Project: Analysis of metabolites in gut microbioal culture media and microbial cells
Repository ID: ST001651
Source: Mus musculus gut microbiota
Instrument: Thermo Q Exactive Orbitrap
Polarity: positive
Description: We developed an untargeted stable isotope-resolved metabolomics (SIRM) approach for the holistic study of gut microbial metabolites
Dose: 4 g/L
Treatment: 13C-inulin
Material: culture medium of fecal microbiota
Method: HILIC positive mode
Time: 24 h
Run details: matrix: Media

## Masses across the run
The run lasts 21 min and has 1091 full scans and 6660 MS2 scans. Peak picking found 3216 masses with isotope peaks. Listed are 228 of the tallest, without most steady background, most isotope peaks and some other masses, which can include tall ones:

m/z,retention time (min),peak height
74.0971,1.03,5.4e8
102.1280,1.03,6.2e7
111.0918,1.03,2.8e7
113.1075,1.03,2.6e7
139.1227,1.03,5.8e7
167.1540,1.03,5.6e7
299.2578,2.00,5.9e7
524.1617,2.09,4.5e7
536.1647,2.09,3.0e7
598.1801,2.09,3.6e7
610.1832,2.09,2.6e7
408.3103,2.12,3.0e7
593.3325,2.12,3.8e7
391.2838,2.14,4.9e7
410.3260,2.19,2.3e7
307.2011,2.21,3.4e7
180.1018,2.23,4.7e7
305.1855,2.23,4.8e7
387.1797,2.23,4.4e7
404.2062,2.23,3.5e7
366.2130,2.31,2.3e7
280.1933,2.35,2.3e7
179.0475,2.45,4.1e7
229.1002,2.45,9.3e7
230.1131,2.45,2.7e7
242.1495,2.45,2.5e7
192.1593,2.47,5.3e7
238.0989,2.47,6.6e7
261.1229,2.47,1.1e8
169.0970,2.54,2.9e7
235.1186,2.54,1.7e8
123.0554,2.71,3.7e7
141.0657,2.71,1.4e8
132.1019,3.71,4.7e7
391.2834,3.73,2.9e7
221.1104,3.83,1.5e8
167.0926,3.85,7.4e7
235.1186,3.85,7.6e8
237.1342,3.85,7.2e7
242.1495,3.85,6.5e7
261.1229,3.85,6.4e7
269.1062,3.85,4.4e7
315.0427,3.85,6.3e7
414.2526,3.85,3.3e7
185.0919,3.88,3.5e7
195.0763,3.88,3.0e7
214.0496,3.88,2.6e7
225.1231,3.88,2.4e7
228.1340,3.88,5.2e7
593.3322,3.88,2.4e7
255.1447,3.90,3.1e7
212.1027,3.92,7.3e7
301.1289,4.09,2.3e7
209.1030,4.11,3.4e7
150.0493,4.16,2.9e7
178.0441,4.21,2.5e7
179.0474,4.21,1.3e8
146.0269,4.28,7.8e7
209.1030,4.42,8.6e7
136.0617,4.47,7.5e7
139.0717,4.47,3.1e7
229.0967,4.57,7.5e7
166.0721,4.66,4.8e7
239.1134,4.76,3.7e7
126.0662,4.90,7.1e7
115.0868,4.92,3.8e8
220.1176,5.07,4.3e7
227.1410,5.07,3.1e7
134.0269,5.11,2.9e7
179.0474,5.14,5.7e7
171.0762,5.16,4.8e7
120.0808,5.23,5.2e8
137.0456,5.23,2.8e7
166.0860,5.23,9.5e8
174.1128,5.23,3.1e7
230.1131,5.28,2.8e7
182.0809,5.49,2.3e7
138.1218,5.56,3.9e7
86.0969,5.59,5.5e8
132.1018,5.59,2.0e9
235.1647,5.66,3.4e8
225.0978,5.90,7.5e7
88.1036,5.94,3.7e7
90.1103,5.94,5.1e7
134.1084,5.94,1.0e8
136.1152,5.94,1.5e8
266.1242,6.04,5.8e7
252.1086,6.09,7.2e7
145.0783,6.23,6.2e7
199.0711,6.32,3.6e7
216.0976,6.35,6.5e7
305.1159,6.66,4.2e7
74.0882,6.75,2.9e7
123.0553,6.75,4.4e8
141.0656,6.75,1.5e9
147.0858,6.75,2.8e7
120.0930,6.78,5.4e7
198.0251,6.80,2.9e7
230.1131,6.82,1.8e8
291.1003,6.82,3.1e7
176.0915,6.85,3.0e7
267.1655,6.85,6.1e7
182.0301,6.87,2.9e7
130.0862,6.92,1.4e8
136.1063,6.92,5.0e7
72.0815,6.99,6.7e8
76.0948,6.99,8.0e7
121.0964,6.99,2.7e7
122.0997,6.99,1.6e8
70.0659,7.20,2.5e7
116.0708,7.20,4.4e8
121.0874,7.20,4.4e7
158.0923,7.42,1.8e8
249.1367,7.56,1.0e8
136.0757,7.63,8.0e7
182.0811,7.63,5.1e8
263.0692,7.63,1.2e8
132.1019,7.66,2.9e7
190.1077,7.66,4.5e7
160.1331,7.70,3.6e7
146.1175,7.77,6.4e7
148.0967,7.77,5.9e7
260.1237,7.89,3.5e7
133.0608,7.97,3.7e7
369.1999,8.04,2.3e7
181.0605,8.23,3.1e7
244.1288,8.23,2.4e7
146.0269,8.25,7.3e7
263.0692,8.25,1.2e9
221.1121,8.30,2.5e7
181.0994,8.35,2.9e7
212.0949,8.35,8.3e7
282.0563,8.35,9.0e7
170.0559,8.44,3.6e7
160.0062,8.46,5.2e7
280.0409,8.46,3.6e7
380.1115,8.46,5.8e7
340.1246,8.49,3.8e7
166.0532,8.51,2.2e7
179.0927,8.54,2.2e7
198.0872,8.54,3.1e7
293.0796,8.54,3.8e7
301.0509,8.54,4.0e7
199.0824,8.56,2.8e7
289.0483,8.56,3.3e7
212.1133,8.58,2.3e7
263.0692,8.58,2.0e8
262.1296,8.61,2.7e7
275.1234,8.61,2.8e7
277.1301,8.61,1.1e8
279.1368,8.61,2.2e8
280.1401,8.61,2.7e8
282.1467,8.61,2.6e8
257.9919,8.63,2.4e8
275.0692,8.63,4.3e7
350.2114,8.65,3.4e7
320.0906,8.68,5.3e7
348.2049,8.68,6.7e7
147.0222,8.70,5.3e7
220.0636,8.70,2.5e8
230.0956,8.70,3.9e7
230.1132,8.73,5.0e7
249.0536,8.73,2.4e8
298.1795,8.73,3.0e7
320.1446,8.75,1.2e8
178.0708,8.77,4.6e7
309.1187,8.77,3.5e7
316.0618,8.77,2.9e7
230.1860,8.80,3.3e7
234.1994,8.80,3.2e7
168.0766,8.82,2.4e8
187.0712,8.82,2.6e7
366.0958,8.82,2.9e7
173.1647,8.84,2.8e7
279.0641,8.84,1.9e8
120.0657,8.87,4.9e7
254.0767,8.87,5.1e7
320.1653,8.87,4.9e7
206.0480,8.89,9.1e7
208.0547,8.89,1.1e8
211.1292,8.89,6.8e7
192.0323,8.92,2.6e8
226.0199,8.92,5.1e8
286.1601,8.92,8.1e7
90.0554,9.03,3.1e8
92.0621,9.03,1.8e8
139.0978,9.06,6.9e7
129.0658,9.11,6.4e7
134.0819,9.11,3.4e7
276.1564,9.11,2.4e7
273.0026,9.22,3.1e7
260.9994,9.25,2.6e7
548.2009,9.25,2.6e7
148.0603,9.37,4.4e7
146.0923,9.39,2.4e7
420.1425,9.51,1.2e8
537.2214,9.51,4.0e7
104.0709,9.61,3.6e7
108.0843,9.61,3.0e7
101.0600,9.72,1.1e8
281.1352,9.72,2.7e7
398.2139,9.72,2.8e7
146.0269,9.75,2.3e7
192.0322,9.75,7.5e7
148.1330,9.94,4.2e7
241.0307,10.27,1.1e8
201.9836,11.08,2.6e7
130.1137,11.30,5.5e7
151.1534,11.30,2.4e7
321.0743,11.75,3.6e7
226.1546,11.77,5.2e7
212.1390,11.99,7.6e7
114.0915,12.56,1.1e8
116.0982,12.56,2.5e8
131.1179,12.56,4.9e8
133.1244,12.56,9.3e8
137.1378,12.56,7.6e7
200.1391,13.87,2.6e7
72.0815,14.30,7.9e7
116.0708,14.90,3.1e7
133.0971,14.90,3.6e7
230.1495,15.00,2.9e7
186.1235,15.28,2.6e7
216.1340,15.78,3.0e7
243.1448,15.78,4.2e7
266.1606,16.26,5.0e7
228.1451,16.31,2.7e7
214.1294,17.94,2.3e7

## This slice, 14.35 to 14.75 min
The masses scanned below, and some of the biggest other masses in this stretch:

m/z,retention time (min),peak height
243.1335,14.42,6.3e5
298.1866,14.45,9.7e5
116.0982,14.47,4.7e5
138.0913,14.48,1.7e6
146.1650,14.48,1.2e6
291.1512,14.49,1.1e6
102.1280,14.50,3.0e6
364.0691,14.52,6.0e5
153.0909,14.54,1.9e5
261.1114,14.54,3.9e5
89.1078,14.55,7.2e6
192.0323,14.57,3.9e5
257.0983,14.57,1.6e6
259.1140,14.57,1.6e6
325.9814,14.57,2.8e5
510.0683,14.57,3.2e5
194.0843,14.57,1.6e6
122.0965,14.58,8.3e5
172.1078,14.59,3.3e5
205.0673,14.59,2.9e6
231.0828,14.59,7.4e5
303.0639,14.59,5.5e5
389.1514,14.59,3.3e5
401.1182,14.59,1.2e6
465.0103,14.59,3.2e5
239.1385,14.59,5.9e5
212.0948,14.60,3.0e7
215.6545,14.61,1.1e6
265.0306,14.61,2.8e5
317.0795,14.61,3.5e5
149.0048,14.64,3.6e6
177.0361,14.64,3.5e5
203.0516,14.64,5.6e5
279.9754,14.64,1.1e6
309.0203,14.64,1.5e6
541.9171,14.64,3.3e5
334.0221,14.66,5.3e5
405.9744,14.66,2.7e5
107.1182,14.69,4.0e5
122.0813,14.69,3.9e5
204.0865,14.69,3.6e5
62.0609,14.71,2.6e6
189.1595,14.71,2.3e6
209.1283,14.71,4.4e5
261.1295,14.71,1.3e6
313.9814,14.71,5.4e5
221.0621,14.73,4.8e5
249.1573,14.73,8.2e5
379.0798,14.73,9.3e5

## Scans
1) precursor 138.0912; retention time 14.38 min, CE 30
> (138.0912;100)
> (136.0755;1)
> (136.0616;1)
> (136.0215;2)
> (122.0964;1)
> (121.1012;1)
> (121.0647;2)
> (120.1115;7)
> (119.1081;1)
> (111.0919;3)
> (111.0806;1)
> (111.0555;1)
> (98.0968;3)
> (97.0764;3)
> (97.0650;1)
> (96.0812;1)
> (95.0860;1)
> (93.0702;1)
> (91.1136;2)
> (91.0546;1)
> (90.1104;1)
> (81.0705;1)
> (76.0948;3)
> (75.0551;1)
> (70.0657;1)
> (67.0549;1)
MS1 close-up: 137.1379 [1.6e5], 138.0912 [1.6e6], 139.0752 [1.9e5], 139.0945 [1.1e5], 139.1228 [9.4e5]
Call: Likely formula C8H11NO ([M+H]+, ion C8H12NO+).

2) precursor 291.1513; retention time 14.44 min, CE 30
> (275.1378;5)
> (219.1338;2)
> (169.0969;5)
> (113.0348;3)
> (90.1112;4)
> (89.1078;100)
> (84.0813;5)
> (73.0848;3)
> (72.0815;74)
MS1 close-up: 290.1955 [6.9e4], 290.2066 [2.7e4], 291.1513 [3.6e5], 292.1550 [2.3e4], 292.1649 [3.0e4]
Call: Fragments with one fitting formula: 89.1078 C4H13N2+, 84.0813 C5H10N+, 72.0815 C4H10N+. Candidate ion formulas, none certain: C16H23N2OS+, score 0.09.

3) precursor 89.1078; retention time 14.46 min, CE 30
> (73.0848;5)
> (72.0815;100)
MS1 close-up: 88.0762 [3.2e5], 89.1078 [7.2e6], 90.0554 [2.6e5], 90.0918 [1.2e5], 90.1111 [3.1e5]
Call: Likely formula C4H12N2 ([M+H]+, ion C4H13N2+). Confidence 0.81. Class: Organonitrogen compounds.
Candidates for C4H12N2 [M+H]+, with the chance of each: Putrescine, NCCCCN, p=0.16 | 1,1-Dimethylethylenediamine, CN(C)CCN, p=0.05 | N-Ethylethylenediamine, CCNCCN, p=0.03 | none of these, p=0.76
Assigned peaks: 72.0815 C4H10N+ (NH3 lost)

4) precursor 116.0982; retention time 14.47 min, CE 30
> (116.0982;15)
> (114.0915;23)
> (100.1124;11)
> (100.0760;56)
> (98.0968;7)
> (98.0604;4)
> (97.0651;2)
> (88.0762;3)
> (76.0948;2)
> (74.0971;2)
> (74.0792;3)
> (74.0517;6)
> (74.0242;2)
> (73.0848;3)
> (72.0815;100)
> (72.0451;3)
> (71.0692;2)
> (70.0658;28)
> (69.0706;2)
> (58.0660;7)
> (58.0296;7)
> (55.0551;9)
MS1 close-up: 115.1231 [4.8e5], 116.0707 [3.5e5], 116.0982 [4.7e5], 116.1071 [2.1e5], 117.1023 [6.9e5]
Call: Unassigned. The spectrum may be mixed.

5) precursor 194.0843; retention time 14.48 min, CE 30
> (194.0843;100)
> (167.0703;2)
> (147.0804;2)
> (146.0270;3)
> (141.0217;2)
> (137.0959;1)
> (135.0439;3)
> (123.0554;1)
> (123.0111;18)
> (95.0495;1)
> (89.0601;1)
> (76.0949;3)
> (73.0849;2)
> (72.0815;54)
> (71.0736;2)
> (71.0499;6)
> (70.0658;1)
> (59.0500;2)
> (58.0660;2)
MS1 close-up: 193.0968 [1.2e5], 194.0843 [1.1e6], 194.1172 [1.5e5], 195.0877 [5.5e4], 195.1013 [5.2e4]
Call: Tentative composition C7H16NO3S+. Confidence 0.77.
Assigned peaks: 194.0843 C7H16NO3S+ (precursor) | 146.0270 C5H8NO2S+ | 123.0111 C3H7O3S+ (C4H9N lost) | 72.0815 C4H10N+ | 71.0499 C4H7O+

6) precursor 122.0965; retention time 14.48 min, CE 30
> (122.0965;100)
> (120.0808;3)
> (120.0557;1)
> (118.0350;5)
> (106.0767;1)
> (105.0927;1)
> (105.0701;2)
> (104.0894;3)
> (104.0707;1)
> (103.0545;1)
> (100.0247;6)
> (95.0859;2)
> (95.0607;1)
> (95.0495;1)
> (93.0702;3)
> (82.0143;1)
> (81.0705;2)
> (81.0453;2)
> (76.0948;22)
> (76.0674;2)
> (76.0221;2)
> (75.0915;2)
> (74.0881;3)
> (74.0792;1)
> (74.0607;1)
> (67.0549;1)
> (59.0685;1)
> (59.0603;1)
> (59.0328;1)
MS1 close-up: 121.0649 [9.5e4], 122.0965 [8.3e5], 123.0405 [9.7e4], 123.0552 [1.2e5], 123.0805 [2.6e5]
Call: Tentative composition C8H12N+. Another ion of the same compound would help confirm this.

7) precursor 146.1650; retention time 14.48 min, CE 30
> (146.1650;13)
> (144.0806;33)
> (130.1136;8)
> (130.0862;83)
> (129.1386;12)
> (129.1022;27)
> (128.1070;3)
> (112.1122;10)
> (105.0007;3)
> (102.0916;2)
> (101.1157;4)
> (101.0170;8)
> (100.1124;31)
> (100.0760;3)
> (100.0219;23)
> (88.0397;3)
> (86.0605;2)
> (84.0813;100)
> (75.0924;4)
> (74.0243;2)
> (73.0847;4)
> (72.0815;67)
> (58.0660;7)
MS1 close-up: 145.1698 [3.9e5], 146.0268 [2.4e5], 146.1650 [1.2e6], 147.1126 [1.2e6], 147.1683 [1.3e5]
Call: Composition C7H20N3+; not identified further. Some main peaks are unassigned, so the spectrum may be mixed.

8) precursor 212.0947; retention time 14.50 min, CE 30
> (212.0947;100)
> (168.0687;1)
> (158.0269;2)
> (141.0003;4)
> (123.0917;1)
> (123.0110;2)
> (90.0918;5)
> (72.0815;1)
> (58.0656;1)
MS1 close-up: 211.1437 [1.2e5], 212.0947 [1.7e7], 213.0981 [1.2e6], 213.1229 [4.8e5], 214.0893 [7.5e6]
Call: Tentative composition C7H18NO4S+. Confidence 0.78. Class: Organic sulfonic acids and derivatives.
Candidates for C7H17NO4S [M+H]+, with the chance of each: C[N+](C)(CCO)CCCS(=O)(=O)[O-], p=0.40 | CCN(CCO)CCCS(=O)(=O)O (in silico), p=0.03 | none of these, p=0.57
Assigned peaks: 212.0947 C7H18NO4S+ (precursor) | 168.0687 C5H14NO3S+ (C2H4O lost) | 123.0110 C3H7O3S+ (C4H11NO lost) | 90.0918 C4H12NO+ | 72.0815 C4H10N+ | 58.0656 C3H8N+

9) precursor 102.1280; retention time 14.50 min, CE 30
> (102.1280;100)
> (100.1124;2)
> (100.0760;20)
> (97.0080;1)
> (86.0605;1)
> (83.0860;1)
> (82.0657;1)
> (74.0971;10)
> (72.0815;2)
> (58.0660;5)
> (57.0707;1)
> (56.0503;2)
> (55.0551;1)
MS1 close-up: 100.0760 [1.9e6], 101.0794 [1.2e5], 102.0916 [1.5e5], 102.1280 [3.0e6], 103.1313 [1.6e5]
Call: Tentative composition C6H16N+.

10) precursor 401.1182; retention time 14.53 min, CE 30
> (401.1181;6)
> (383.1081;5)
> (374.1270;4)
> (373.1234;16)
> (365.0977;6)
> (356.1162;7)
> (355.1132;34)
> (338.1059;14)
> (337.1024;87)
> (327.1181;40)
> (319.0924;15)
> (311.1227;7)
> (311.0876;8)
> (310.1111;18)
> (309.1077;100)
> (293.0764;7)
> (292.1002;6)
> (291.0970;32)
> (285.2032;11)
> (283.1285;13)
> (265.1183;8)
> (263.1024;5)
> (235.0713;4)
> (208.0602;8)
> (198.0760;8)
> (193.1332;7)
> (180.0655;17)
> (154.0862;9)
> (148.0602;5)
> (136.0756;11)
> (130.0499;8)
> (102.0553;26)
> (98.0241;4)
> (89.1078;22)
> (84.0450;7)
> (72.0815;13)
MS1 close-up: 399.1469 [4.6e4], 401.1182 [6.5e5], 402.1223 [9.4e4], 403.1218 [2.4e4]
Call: Ion C16H21N2O10+; neutral C16H20N2O10, RDBE 8; structure open.
Assigned peaks: 401.1181 C16H21N2O10+ (precursor) | 383.1081 C16H19N2O9+ (H2O lost) | 373.1234 C15H21N2O9+ (CO lost) | 365.0977 C16H17N2O8+ (2 H2O lost) | 355.1132 C15H19N2O8+ (CH2O2 lost) | 337.1024 C15H17N2O7+ (CH2O2 + H2O lost) | 327.1181 C14H19N2O7+ (C2H2O3 lost) | 319.0924 C15H15N2O6+ | 311.0876 C13H15N2O7+ (C3H6O3 lost) | 309.1077 C14H17N2O6+ (C2H4O4 lost) | 293.0764 C13H13N2O6+ | 291.0970 C14H15N2O5+ | 283.1285 C13H19N2O5+ | 265.1183 C13H17N2O4+ | 263.1024 C13H15N2O4+ | 235.0713 C11H11N2O4+ | 208.0602 C10H10NO4+ | 198.0760 C9H12NO4+ | 193.1332 C11H17N2O+ | 180.0655 C9H10NO3+ | 154.0862 C8H12NO2+ | 148.0602 C5H10NO4+ | 136.0756 C8H10NO+ | 130.0499 C5H8NO3+ | 102.0553 C4H8NO2+ | 98.0241 C4H4NO2+ | 89.1078 C4H13N2+ | 84.0450 C4H6NO+ | 72.0815 C4H10N+

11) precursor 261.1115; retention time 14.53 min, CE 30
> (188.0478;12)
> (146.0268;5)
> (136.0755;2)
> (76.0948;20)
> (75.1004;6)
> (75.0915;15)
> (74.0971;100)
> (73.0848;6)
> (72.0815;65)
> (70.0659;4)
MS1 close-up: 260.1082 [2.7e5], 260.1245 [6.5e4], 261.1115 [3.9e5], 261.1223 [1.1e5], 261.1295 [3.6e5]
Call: Fragments with one fitting formula: 75.0915 C3H11N2+, 74.0971 C4H12N+, 72.0815 C4H10N+. The spectrum may be mixed.

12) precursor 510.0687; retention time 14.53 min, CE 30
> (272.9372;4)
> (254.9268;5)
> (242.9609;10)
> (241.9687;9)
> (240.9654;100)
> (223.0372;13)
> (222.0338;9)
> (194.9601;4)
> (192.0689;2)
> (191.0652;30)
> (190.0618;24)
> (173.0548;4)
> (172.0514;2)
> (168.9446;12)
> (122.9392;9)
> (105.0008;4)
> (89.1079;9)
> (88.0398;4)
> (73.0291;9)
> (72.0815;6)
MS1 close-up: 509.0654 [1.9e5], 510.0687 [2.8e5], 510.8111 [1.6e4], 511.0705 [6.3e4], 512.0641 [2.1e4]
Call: Fragments with one fitting formula: 89.1079 C4H13N2+, 73.0291 C3H5O2+, 72.0815 C4H10N+.

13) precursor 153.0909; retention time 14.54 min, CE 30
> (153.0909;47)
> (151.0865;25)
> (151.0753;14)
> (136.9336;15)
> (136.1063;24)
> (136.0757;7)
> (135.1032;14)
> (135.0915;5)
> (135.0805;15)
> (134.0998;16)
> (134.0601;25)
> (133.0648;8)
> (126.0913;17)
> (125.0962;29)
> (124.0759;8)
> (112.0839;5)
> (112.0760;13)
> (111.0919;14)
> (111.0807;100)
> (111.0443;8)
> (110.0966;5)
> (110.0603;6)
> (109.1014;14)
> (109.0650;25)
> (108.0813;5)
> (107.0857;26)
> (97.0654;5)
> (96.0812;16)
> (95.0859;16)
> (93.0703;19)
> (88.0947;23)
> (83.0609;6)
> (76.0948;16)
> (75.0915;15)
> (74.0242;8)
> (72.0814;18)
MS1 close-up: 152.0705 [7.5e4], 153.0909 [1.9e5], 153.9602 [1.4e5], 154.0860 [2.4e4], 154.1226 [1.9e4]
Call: Composition C9H13O2+; not identified further.

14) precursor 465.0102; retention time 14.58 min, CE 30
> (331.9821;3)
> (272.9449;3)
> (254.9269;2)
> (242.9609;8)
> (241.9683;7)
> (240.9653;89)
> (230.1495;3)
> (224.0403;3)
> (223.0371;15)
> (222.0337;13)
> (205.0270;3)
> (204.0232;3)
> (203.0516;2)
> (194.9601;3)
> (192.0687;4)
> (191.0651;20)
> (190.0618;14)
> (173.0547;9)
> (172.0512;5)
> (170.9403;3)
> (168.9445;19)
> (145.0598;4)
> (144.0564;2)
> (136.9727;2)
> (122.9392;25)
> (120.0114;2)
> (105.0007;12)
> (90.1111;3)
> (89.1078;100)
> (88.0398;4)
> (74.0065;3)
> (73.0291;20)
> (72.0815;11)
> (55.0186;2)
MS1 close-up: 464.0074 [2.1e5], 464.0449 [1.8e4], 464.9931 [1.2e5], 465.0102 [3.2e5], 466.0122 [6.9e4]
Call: Fragments with one fitting formula: 89.1078 C4H13N2+, 73.0291 C3H5O2+, 72.0815 C4H10N+.

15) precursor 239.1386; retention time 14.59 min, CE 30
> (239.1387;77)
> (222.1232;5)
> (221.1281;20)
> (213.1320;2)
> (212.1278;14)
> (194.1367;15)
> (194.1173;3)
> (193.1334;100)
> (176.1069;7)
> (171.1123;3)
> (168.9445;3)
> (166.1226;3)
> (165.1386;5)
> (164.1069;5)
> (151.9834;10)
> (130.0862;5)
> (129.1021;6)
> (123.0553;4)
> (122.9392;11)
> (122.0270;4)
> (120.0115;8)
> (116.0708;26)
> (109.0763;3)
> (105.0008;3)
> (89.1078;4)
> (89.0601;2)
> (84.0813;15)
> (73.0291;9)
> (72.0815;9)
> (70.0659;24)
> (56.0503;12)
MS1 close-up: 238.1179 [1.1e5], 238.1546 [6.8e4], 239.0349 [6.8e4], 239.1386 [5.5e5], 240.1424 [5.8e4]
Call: Composition C12H19N2O3+; not identified further. Confidence 0.98.
Assigned peaks: 239.1387 C12H19N2O3+ (precursor) | 221.1281 C12H17N2O2+ (H2O lost) | 212.1278 C11H18NO3+ (HCN lost) | 193.1334 C11H17N2O+ (CH2O2 lost) | 176.1069 C11H14NO+ (CH5NO2 lost) | 165.1386 C10H17N2+ (C2H2O3 lost) | 164.1069 C10H14NO+ (C2H5NO2 lost) | 130.0862 C6H12NO2+ | 129.1021 C6H13N2O+ | 116.0708 C5H10NO2+ | 84.0813 C5H10N+ | 73.0291 C3H5O2+ | 72.0815 C4H10N+ | 70.0659 C4H8N+ | 56.0503 C3H6N+

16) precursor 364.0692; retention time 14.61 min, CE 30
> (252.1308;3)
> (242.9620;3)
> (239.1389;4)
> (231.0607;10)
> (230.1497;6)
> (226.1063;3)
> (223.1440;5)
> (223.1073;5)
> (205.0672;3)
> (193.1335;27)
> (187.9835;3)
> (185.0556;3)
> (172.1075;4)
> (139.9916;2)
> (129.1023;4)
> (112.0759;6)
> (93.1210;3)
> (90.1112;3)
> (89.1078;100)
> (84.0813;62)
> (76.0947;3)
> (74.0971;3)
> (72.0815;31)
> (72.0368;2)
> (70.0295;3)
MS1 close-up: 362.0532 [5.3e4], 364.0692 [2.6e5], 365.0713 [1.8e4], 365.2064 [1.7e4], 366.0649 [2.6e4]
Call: Candidate ion formulas, none certain: C15H17F2KN3OS+, score 0.52. The first would be C15H17F2N3OS as [M+K]+. Assuming C15H17F2KN3OS+: fragments: 231.0607 C12H16KS+, 193.1335 C11H17N2O+, 112.0759 C6H10NO+, 89.1078 C4H13N2+, 84.0813 C5H10N+, 72.0815 C4H10N+.

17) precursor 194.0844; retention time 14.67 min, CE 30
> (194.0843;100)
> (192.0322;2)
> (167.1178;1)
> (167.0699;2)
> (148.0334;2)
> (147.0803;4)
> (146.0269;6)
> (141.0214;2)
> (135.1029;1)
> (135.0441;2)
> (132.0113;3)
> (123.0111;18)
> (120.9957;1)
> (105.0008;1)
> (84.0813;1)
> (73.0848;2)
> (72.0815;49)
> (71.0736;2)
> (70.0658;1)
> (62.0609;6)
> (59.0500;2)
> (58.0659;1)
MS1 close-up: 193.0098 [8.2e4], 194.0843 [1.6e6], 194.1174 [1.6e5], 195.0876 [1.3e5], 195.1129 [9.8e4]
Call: Composition C7H16NO3S+; not identified further. Confidence 0.95.
Candidates, with the chance of each: C=C[N+](C)(C)CCCS(=O)(=O)O as [M]+ (in silico), p=0.15 | 3-[2-hydroxypropyl(methyl)amino]propane-1-sulfonic acid, CC(O)CN(C)CCCS(=O)(=O)O as [M+H-H2O]+, p=0.08 | C[N+](C)(CCO)CCCS(=O)(=O)[O-] as [M+H-H2O]+, p=0.06 | none of these, p=0.71
Assigned peaks: 194.0843 C7H16NO3S+ (precursor) | 146.0269 C5H8NO2S+ | 132.0113 C4H6NO2S+ | 123.0111 C3H7O3S+ (C4H9N lost) | 72.0815 C4H10N+ | 62.0609 C2H8NO+

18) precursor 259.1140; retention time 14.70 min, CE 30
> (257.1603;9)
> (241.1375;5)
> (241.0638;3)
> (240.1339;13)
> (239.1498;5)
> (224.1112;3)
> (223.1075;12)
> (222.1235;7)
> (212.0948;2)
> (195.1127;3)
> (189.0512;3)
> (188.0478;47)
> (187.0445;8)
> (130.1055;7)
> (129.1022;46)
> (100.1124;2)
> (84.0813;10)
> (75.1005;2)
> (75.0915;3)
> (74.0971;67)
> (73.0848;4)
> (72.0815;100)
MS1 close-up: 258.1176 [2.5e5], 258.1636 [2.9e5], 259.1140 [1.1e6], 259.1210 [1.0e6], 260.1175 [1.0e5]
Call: No confident match or formula. The spectrum may be mixed.

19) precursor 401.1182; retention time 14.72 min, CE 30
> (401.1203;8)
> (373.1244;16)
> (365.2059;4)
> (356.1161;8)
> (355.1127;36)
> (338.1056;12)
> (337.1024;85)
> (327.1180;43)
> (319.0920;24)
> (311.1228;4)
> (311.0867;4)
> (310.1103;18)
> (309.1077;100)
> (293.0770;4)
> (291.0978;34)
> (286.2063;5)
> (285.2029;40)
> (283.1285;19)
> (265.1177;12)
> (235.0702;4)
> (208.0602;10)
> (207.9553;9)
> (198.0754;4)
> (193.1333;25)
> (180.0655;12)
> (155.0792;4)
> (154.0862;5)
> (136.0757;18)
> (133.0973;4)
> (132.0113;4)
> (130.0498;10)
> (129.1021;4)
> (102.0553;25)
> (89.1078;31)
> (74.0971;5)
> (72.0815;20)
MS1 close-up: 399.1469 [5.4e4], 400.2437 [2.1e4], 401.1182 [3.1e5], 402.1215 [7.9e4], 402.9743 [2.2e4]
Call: Level 4: C16H20N2O10 | [M+H]+.
Assigned peaks: 401.1203 C16H21N2O10+ (precursor) | 373.1244 C15H21N2O9+ (CO lost) | 355.1127 C15H19N2O8+ (CH2O2 lost) | 337.1024 C15H17N2O7+ (CH2O2 + H2O lost) | 327.1180 C14H19N2O7+ (C2H2O3 lost) | 319.0920 C15H15N2O6+ | 309.1077 C14H17N2O6+ (C2H4O4 lost) | 291.0978 C14H15N2O5+ | 283.1285 C13H19N2O5+ | 265.1177 C13H17N2O4+ | 208.0602 C10H10NO4+ | 198.0754 C9H12NO4+ | 193.1333 C11H17N2O+ | 180.0655 C9H10NO3+ | 154.0862 C8H12NO2+ | 136.0757 C8H10NO+ | 133.0973 C5H13N2O2+ | 130.0498 C5H8NO3+ | 102.0553 C4H8NO2+ | 89.1078 C4H13N2+ | 74.0971 C4H12N+ | 72.0815 C4H10N+

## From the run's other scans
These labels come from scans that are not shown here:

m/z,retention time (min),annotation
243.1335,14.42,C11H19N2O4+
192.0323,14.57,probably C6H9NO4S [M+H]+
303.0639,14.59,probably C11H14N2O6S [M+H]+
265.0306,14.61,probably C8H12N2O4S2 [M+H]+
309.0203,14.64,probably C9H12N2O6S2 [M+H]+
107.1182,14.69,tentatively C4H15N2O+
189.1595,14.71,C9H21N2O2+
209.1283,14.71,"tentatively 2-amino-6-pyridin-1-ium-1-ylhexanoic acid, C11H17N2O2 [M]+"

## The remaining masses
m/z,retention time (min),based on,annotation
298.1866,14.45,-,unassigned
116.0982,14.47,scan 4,unassigned
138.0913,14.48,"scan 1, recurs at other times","probably C8H11NO [M+H]+ (perhaps background, or a peak's tail)"
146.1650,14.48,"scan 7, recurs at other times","probably C7H20N3+ (the spectrum may be mixed) (perhaps background, or a peak's tail)"
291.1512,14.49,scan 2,unassigned
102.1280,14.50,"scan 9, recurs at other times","tentatively C6H16N+ (perhaps background, or a peak's tail)"
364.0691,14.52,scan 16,unassigned
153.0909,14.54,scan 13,probably C9H13O2+
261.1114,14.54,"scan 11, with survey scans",probably an isotope peak of 259.1140
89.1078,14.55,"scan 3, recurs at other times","probably C4H12N2 [M+H]+ (perhaps background, or a peak's tail)"
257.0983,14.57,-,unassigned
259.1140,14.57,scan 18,unassigned
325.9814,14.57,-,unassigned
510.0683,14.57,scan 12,unassigned
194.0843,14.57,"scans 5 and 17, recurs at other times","tentatively C7H16NO3S+ (perhaps background, or a peak's tail)"
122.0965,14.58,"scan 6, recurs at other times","tentatively C8H12N+ (perhaps background, or a peak's tail)"
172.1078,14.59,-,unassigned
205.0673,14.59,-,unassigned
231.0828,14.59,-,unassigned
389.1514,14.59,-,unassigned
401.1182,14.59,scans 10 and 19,probably C16H20N2O10 [M+H]+
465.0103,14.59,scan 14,unassigned
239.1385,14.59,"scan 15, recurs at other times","C12H19N2O3+ (perhaps background, or a peak's tail)"
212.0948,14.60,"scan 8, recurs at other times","tentatively C7H18NO4S+ (perhaps background, or a peak's tail)"
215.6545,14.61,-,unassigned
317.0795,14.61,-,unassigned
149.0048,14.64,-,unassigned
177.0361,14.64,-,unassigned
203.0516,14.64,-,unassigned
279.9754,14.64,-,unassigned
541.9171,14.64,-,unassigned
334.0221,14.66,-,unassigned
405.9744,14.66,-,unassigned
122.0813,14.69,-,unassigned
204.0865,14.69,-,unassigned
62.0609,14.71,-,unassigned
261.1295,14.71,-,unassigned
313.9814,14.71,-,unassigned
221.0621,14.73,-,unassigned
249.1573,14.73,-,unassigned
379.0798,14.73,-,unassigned